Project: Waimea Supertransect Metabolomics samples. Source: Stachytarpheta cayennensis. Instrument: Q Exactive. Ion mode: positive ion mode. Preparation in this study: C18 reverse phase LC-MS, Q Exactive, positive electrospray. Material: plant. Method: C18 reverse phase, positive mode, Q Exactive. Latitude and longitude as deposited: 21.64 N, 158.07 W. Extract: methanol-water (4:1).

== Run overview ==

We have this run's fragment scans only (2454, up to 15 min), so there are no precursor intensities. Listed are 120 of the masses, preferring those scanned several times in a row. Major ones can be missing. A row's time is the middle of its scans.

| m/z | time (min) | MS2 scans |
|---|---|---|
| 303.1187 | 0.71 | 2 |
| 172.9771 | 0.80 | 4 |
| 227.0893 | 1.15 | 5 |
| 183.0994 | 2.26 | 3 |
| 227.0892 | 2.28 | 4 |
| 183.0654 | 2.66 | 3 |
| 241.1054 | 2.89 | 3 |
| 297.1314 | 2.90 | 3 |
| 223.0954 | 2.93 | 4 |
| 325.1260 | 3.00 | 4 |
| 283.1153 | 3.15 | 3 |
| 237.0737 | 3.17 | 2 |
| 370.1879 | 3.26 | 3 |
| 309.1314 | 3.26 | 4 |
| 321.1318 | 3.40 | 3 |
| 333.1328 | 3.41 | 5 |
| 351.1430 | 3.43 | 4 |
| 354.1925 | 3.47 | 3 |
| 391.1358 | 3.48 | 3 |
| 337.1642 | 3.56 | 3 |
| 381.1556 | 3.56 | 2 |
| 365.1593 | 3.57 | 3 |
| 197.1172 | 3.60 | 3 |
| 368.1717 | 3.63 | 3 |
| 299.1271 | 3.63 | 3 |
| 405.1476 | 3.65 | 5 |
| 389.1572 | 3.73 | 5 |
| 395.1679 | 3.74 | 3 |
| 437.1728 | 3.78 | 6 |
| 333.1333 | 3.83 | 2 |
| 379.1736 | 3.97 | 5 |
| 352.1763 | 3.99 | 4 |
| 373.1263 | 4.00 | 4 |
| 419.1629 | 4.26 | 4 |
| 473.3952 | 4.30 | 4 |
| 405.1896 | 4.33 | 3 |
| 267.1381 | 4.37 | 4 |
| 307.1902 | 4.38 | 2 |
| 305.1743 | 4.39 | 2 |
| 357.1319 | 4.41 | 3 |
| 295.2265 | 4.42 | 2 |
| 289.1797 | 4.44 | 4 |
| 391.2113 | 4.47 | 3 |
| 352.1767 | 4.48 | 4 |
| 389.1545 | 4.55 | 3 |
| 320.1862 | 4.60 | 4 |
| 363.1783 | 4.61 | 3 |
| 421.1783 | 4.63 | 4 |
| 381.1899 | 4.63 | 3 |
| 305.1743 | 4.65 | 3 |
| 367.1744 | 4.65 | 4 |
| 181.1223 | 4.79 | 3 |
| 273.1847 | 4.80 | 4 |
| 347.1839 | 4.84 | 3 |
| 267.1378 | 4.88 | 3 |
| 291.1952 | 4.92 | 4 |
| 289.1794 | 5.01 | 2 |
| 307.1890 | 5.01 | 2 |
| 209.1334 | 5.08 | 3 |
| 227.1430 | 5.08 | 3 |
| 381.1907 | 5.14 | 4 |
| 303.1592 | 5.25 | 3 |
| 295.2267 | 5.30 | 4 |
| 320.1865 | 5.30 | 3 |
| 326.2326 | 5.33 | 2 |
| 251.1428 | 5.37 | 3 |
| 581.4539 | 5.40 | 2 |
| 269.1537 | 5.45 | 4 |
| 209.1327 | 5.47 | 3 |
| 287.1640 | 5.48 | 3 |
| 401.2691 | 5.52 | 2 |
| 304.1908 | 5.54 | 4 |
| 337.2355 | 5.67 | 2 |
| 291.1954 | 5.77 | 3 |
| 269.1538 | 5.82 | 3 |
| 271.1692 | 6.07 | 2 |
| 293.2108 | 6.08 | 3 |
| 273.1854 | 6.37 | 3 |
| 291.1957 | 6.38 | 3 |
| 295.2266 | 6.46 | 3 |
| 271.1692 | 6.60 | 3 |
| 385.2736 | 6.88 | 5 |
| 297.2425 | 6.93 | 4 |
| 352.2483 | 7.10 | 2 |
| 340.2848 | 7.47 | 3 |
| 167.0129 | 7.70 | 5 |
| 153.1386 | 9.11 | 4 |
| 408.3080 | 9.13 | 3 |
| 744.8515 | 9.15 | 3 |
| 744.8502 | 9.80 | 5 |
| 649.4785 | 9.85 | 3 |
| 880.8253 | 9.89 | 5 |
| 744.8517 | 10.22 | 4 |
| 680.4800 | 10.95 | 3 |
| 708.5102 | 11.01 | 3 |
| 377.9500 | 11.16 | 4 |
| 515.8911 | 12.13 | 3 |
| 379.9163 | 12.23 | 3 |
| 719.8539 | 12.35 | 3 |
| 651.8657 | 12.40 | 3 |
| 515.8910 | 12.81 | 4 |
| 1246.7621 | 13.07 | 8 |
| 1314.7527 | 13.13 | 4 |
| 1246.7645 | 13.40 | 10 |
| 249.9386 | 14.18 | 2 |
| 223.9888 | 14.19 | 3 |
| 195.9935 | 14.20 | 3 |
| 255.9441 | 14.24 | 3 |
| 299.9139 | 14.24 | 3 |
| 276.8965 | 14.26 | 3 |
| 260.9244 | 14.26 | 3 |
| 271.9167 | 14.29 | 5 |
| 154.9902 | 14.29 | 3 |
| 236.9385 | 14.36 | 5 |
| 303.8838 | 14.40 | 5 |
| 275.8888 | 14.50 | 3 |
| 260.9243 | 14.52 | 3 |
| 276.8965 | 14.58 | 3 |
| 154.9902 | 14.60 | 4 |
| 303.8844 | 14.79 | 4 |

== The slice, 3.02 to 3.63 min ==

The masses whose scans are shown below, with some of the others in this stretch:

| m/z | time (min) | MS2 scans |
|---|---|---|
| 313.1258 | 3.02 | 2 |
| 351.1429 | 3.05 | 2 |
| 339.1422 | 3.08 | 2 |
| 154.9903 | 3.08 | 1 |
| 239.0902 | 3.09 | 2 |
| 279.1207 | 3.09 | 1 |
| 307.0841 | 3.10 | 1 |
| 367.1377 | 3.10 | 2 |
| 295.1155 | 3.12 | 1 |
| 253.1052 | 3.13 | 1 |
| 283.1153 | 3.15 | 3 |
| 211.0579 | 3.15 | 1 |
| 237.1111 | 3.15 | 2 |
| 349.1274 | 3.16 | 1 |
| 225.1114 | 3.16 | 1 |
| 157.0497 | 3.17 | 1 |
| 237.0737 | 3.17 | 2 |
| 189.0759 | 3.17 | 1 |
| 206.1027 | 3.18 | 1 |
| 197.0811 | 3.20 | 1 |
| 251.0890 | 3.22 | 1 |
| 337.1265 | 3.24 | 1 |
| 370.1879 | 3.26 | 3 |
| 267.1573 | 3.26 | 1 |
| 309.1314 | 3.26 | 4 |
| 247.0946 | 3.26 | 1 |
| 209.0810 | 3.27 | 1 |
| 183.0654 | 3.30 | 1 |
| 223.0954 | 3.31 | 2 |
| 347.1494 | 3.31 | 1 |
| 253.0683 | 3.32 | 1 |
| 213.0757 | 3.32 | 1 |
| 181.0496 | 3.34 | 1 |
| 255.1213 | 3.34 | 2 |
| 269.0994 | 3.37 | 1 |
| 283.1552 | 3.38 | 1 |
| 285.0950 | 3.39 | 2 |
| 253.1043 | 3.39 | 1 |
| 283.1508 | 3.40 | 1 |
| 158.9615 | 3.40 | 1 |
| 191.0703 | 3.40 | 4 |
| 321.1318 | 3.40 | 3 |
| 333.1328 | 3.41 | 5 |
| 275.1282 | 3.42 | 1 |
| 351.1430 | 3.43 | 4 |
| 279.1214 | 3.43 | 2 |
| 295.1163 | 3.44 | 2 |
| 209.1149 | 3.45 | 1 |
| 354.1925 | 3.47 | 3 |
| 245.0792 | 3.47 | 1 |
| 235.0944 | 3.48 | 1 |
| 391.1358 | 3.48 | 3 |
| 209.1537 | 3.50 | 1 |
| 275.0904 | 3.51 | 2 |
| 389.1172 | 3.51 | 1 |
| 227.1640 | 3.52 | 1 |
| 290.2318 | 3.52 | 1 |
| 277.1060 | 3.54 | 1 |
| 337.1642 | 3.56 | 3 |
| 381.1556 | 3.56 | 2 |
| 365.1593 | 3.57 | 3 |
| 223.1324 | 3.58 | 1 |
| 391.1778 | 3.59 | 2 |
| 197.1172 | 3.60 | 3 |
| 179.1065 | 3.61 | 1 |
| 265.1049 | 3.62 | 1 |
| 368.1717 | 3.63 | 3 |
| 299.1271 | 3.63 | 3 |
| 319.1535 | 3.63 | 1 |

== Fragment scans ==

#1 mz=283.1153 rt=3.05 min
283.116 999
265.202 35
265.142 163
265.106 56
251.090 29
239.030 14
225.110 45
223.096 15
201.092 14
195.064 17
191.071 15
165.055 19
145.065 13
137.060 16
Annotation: Best ion formula, uncertain: C12H20NaO6+.

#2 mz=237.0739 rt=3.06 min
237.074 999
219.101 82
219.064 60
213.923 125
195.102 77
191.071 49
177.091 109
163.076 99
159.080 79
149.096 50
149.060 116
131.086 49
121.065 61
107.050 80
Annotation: Mass differences fit H2O to 219.064. Fragments with one fitting formula: 121.065 C8H9O+, 107.050 C7H7O+.

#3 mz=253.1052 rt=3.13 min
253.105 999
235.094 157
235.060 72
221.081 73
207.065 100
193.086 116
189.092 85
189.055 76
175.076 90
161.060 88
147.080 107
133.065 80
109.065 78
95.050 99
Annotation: Composition C11H18NaO5+; not identified further. This ion alone may not settle the call. Estimated probability 0.92.
Annotated peaks:
95.050 C6H7O+
109.065 C7H9O+
133.065 C9H9O+
147.080 C10H11O+
161.060 C10H9O2+
175.076 C11H11O2+
193.086 C11H13O3+
235.094 C11H16NaO4+
253.105 C11H18NaO5+ precursor

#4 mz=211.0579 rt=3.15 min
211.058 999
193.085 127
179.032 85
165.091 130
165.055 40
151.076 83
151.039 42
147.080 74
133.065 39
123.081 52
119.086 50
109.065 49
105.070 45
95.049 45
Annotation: Mass differences fit CH4O to 179.032. Fragments with one fitting formula: 109.065 C7H9O+, 95.049 C6H7O+.

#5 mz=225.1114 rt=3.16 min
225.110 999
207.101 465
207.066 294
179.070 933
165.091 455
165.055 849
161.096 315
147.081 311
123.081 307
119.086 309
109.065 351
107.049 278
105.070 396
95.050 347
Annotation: Mass differences fit H2O to 207.101, C2H6O to 179.070, C2H4O2 to 165.091, CH2O2 + H2O to 161.096. Tentative formulas, best first: C12H17O4+, score 0.89. The first would be C12H16O4 as [M+H]+. Assuming C12H17O4+: assigned product ions: 207.101 C12H15O3+, 179.070 C10H11O3+, 165.091 C10H13O2+, 165.055 C9H9O3+, 161.096 C11H13O+, 147.081 C10H11O+, 123.081 C8H11O+, 119.086 C9H11+, 109.065 C7H9O+, 107.049 C7H7O+, 105.070 C8H9+, 95.050 C6H7O+. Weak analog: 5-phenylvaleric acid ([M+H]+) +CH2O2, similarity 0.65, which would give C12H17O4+.

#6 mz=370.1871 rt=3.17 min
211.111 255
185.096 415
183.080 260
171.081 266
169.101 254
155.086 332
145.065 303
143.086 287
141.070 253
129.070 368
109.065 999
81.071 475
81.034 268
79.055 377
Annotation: Fragments with one fitting formula: 169.101 C13H13+, 155.086 C12H11+, 143.086 C11H11+, 141.070 C11H9+, 129.070 C10H9+, 109.065 C7H9O+, 81.071 C6H9+, 81.034 C5H5O+, 79.055 C6H7+. Tentative formulas, best first: C18H28NO7+, score 0.25. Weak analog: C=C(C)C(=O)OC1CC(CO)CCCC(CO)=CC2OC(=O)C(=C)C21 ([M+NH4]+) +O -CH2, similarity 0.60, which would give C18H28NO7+.

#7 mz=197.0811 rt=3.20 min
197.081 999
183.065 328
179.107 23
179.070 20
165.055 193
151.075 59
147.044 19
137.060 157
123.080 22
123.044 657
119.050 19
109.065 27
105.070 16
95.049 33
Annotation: Composition C10H13O4+; not identified further. Estimated probability 1.00.
Annotated peaks:
95.049 C6H7O+
109.065 C7H9O+
123.044 C7H7O2+
137.060 C8H9O2+
151.075 C9H11O2+
165.055 C9H9O3+
183.065 C9H11O4+
197.081 C10H13O4+ precursor

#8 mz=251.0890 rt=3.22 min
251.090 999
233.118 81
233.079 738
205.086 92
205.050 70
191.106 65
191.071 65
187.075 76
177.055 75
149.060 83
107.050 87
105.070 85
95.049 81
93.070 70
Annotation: Best ion formula, uncertain: C11H16NaO5+. Estimated probability 0.83.
Annotated peaks:
93.070 C7H9+
95.049 C6H7O+
105.070 C8H9+
107.050 C7H7O+
149.060 C9H9O2+
177.055 C10H9O3+
191.071 C11H11O3+
233.079 C11H14NaO4+
251.090 C11H16NaO5+ precursor

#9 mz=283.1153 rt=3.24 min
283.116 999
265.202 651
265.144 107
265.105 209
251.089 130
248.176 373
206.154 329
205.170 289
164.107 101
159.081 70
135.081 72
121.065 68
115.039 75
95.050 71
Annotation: Best ion formula, uncertain: C12H20NaO6+. A better scan would help confirm this.

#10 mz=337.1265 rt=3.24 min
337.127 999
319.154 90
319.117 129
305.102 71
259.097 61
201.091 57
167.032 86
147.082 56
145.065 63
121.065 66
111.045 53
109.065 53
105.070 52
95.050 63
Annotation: Mass differences fit H2O to 319.117, CH4O to 305.102. Fragments with one fitting formula: 121.065 C8H9O+, 111.045 C6H7O2+, 109.065 C7H9O+, 105.070 C8H9+, 95.050 C6H7O+.

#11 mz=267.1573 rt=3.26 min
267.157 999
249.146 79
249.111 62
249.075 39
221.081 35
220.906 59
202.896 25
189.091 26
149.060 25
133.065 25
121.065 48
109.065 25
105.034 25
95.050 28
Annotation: Best ion formula, uncertain: C13H24NaO4+. A better scan would help confirm this.

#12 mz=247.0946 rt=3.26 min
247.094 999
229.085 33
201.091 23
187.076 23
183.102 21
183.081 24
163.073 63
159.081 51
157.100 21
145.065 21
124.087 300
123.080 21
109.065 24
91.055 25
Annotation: Best ion formula, uncertain: C12H16NaO4+. This ion alone may not settle the call. Estimated probability 0.78.
Annotated peaks:
91.055 C7H7+
109.065 C7H9O+
123.080 C8H11O+
145.065 C10H9O+
159.081 C11H11O+
163.073 C8H12NaO2+
183.102 C10H15O3+
187.076 C12H11O2+
229.085 C12H14NaO3+
247.094 C12H16NaO4+ precursor

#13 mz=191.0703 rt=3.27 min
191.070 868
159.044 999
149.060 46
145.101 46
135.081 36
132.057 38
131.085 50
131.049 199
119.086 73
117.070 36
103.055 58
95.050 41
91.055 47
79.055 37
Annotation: Composition C11H11O3+; not identified further. Estimated probability 1.00.
Annotated peaks:
91.055 C7H7+
95.050 C6H7O+
103.055 C8H7+
119.086 C9H11+
131.049 C9H7O+
149.060 C9H9O2+
159.044 C10H7O2+
191.070 C11H11O3+ precursor

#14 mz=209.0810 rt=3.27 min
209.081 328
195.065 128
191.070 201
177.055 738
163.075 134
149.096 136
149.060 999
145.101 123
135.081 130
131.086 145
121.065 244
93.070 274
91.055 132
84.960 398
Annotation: Composition C11H13O4+; not identified further. Estimated probability 1.00.
Annotated peaks:
91.055 C7H7+
93.070 C7H9+
121.065 C8H9O+
131.086 C10H11+
135.081 C9H11O+
149.060 C9H9O2+
163.075 C10H11O2+
177.055 C10H9O3+
191.070 C11H11O3+
195.065 C10H11O4+
209.081 C11H13O4+ precursor

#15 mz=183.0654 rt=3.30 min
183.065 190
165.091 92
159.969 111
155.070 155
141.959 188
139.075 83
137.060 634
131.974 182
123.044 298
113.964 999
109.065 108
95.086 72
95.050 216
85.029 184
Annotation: Composition C9H11O4+; not identified further. Estimated probability 1.00.
Annotated peaks:
85.029 C4H5O2+
95.050 C6H7O+
95.086 C7H11+
109.065 C7H9O+
123.044 C7H7O2+
137.060 C8H9O2+
139.075 C8H11O2+
155.070 C8H11O3+
183.065 C9H11O4+ precursor

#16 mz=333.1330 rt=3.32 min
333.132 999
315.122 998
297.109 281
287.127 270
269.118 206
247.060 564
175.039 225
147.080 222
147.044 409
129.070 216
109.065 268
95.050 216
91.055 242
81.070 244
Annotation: Composition C18H21O6+; not identified further. Estimated probability 1.00.
Annotated peaks:
81.070 C6H9+
91.055 C7H7+
95.050 C6H7O+
109.065 C7H9O+
129.070 C10H9+
147.044 C9H7O2+
147.080 C10H11O+
175.039 C10H7O3+
247.060 C13H11O5+
269.118 C17H17O3+
315.122 C18H19O5+
333.132 C18H21O6+ precursor

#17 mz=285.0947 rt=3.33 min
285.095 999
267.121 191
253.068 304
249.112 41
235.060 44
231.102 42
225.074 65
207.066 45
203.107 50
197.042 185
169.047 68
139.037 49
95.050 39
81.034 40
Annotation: Best ion formula, uncertain: C11H18NaO7+. Estimated probability 0.75.
Annotated peaks:
81.034 C5H5O+
95.050 C6H7O+
139.037 C5H8NaO3+
169.047 C6H10NaO4+
197.042 C7H10NaO5+
207.066 C11H11O4+
225.074 C9H14NaO5+
253.068 C10H14NaO6+
285.095 C11H18NaO7+ precursor

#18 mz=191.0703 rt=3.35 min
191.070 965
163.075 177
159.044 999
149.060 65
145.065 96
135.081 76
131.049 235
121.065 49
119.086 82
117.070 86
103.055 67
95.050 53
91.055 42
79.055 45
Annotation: Composition C11H11O3+; not identified further. Estimated probability 1.00.
Annotated peaks:
79.055 C6H7+
91.055 C7H7+
95.050 C6H7O+
103.055 C8H7+
117.070 C9H9+
119.086 C9H11+
121.065 C8H9O+
131.049 C9H7O+
135.081 C9H11O+
145.065 C10H9O+
149.060 C9H9O2+
159.044 C10H7O2+
163.075 C10H11O2+
191.070 C11H11O3+ precursor

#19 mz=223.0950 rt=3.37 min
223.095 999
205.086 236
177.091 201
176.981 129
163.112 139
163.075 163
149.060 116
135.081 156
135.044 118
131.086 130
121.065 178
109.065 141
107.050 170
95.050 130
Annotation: Best ion formula, uncertain: C10H16NaO4+. A better scan would help confirm this. Estimated probability 0.87.
Annotated peaks:
95.050 C6H7O+
107.050 C7H7O+
109.065 C7H9O+
121.065 C8H9O+
131.086 C10H11+
135.044 C8H7O2+
135.081 C9H11O+
149.060 C9H9O2+
163.075 C10H11O2+
223.095 C10H16NaO4+ precursor

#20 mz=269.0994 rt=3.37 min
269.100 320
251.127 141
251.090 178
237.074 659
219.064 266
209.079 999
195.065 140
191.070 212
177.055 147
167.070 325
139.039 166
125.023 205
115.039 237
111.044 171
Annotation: Best ion formula, uncertain: C11H18NaO6+. Estimated probability 0.72.
Annotated peaks:
111.044 C6H7O2+
115.039 C5H7O3+
125.023 C6H5O3+
139.039 C7H7O3+
167.070 C9H11O3+
177.055 C10H9O3+
195.065 C10H11O4+
209.079 C9H14NaO4+
237.074 C10H14NaO5+
251.090 C11H16NaO5+
269.100 C11H18NaO6+ precursor

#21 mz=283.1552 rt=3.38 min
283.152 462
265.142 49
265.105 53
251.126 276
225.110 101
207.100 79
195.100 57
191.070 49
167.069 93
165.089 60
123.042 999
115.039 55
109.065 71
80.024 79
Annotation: Best ion formula, uncertain: C15H23O5+. A better scan would help confirm this. Much of the strong signal is not assigned to this ion.

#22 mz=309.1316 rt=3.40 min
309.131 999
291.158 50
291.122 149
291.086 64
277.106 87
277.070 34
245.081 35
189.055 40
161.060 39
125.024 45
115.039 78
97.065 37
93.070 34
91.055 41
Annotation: Best ion formula, uncertain: C14H22NaO6+. This ion alone may not settle the call. Estimated probability 0.87.
Annotated peaks:
91.055 C7H7+
93.070 C7H9+
97.065 C6H9O+
115.039 C5H7O3+
125.024 C6H5O3+
161.060 C10H9O2+
189.055 C11H9O3+
277.106 C13H18NaO5+
291.122 C14H20NaO5+
309.131 C14H22NaO6+ precursor

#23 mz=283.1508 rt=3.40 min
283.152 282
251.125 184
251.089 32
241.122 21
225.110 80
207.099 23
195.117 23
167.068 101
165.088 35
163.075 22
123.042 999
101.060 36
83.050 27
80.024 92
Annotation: Best ion formula, uncertain: C13H24NaO5+. Estimated probability 0.51.
Annotated peaks:
123.042 C5H8NaO2+
167.068 C7H12NaO3+
225.110 C10H18NaO4+
251.125 C12H20NaO4+
283.152 C13H24NaO5+ precursor

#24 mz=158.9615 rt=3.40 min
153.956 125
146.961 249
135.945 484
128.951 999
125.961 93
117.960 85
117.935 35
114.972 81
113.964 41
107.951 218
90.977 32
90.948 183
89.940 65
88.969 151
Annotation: Reads as salt cluster ion. Estimated probability 0.80.

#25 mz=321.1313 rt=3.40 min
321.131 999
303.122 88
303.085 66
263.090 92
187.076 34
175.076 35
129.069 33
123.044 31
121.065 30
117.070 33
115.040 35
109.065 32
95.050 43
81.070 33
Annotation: Best ion formula, uncertain: C15H22NaO6+. Estimated probability 0.83.
Annotated peaks:
81.070 C6H9+
95.050 C6H7O+
109.065 C7H9O+
115.040 C5H7O3+
117.070 C9H9+
121.065 C8H9O+
123.044 C7H7O2+
129.069 C10H9+
175.076 C11H11O2+
187.076 C12H11O2+
263.090 C12H16NaO5+
303.122 C15H20NaO5+
321.131 C15H22NaO6+ precursor

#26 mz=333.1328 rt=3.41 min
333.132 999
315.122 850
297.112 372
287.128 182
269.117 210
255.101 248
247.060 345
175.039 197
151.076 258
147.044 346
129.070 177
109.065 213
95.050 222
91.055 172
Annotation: Composition C18H21O6+; not identified further. Estimated probability 1.00.
Annotated peaks:
91.055 C7H7+
95.050 C6H7O+
109.065 C7H9O+
129.070 C10H9+
147.044 C9H7O2+
151.076 C9H11O2+
175.039 C10H7O3+
247.060 C13H11O5+
255.101 C16H15O3+
269.117 C17H17O3+
287.128 C17H19O4+
297.112 C18H17O4+
315.122 C18H19O5+
333.132 C18H21O6+ precursor

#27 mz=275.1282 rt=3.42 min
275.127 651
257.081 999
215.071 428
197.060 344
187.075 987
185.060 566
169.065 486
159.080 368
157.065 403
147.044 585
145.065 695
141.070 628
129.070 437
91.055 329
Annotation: Composition C16H19O4+; not identified further. Estimated probability 0.97.
Annotated peaks:
91.055 C7H7+
129.070 C10H9+
141.070 C11H9+
145.065 C10H9O+
147.044 C9H7O2+
157.065 C11H9O+
159.080 C11H11O+
169.065 C12H9O+
185.060 C12H9O2+
187.075 C12H11O2+
197.060 C13H9O2+
215.071 C13H11O3+
275.127 C16H19O4+ precursor

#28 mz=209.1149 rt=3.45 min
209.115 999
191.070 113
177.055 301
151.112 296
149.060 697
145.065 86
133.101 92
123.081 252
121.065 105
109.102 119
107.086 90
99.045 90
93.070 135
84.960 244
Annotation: Best ion formula, uncertain: C10H18NaO3+. The call may need more than this one scan.

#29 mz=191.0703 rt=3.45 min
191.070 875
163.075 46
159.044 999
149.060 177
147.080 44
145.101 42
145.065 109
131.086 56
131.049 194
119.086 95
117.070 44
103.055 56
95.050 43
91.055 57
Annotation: Composition C11H11O3+; not identified further. Estimated probability 1.00.
Annotated peaks:
91.055 C7H7+
95.050 C6H7O+
103.055 C8H7+
117.070 C9H9+
119.086 C9H11+
131.049 C9H7O+
145.065 C10H9O+
147.080 C10H11O+
149.060 C9H9O2+
159.044 C10H7O2+
163.075 C10H11O2+
191.070 C11H11O3+ precursor

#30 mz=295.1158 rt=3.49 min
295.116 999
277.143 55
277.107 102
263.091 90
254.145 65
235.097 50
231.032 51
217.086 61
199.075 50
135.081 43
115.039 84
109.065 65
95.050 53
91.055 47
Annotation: Best ion formula, uncertain: C11H23N2O3S2+. The call may need more than this one scan.

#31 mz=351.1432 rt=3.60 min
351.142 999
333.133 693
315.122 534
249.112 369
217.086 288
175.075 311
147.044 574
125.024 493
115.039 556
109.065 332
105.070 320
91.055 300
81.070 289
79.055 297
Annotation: Ion C18H23O7+, likely [M+H]+ of C18H22O7; structure open. Estimated probability 0.71.
Annotated peaks:
79.055 C6H7+
81.070 C6H9+
91.055 C7H7+
105.070 C8H9+
109.065 C7H9O+
115.039 C5H7O3+
125.024 C6H5O3+
147.044 C9H7O2+
175.075 C11H11O2+
217.086 C13H13O3+
249.112 C14H17O4+
315.122 C18H19O5+
333.133 C18H21O6+
351.142 C18H23O7+ precursor

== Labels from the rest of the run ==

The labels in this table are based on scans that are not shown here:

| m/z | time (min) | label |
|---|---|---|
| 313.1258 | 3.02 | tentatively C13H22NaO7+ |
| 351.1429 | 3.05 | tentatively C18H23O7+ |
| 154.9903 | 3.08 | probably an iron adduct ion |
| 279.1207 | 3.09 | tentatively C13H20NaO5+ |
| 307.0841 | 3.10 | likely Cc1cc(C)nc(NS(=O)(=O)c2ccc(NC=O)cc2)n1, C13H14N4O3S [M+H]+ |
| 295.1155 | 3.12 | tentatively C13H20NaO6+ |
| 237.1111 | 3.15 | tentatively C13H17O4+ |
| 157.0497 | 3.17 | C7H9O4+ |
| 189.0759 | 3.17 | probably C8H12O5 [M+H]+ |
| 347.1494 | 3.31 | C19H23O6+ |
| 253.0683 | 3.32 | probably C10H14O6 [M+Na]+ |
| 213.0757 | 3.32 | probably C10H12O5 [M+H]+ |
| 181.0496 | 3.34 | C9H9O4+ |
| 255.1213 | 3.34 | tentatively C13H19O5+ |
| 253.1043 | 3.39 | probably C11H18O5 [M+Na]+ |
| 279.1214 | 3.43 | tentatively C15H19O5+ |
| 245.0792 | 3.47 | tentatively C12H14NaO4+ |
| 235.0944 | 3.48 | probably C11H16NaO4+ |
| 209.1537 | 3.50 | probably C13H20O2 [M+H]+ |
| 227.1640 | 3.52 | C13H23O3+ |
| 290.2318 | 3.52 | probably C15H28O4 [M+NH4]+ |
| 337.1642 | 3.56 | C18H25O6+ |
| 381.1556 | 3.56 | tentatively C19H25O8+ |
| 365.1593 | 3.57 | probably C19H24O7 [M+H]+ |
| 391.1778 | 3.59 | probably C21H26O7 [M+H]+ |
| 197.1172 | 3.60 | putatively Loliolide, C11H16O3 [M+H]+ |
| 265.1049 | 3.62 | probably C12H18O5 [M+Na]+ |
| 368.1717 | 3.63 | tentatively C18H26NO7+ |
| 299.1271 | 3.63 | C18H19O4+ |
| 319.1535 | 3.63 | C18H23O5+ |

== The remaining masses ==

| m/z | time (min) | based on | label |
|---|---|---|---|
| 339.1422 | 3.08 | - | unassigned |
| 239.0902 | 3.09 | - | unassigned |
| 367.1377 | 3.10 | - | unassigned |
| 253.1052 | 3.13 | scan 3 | probably C11H18NaO5+ |
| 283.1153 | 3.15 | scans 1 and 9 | tentatively C12H20NaO6+ |
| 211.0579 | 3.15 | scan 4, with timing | probably [M+Na]+ of the molecule that gives 189.0759 (C8H12O5) |
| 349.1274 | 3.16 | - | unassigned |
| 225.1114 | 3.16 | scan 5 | unassigned |
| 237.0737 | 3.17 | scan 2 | unassigned |
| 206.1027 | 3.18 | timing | probably [M+NH4]+ of the molecule that gives 189.0759 (C8H12O5) |
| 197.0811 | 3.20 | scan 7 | C10H13O4+ |
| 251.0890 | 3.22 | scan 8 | tentatively C11H16NaO5+ |
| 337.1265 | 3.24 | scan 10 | unassigned |
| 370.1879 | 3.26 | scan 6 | unassigned |
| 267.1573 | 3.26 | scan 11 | tentatively C13H24NaO4+ |
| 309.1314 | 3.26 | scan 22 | tentatively C14H22NaO6+ |
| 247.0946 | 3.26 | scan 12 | tentatively C12H16NaO4+ |
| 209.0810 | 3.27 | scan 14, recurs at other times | C11H13O4+ (perhaps background, or a peak's tail) |
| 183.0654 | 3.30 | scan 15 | C9H11O4+ |
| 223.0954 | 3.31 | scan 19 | tentatively C10H16NaO4+ |
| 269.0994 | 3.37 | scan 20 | tentatively C11H18NaO6+ |
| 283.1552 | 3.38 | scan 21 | tentatively C15H23O5+ (the spectrum may be mixed) |
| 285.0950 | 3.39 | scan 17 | tentatively C11H18NaO7+ |
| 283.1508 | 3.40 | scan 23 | tentatively C13H24NaO5+ |
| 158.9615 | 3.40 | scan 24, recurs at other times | probably a salt cluster ion (perhaps background, or a peak's tail) |
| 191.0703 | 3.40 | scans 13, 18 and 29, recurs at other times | C11H11O3+ (perhaps background, or a peak's tail) |
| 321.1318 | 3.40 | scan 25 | tentatively C15H22NaO6+ |
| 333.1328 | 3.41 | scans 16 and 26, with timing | probably [M+H-H2O]+ of the molecule that gives 351.1430 (C18H22O7) |
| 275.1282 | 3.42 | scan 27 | C16H19O4+ |
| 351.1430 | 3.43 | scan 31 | probably C18H22O7 [M+H]+ |
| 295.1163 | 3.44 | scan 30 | tentatively C11H23N2O3S2+ |
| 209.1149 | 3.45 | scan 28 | tentatively C10H18NaO3+ |
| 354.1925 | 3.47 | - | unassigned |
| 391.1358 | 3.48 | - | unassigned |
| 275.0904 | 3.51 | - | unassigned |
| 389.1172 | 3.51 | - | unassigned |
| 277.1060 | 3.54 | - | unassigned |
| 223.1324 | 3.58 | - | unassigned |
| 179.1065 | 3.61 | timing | probably [M+H-H2O]+ of the molecule that gives 197.1172 (putatively Loliolide) |

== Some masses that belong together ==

- At 3.17 min, 3 masses probably come from one molecule, C8H12O5: 189.0759 [M+H]+, 211.0579 [M+Na]+ and 206.1027 [M+NH4]+.
- At 3.43 min, 2 masses probably come from one molecule, C18H22O7: 351.1430 [M+H]+ and 333.1328 [M+H-H2O]+.
- At 3.60 min, 2 masses probably come from one molecule, putatively Loliolide (C11H16O3): 197.1172 [M+H]+ and 179.1065 [M+H-H2O]+.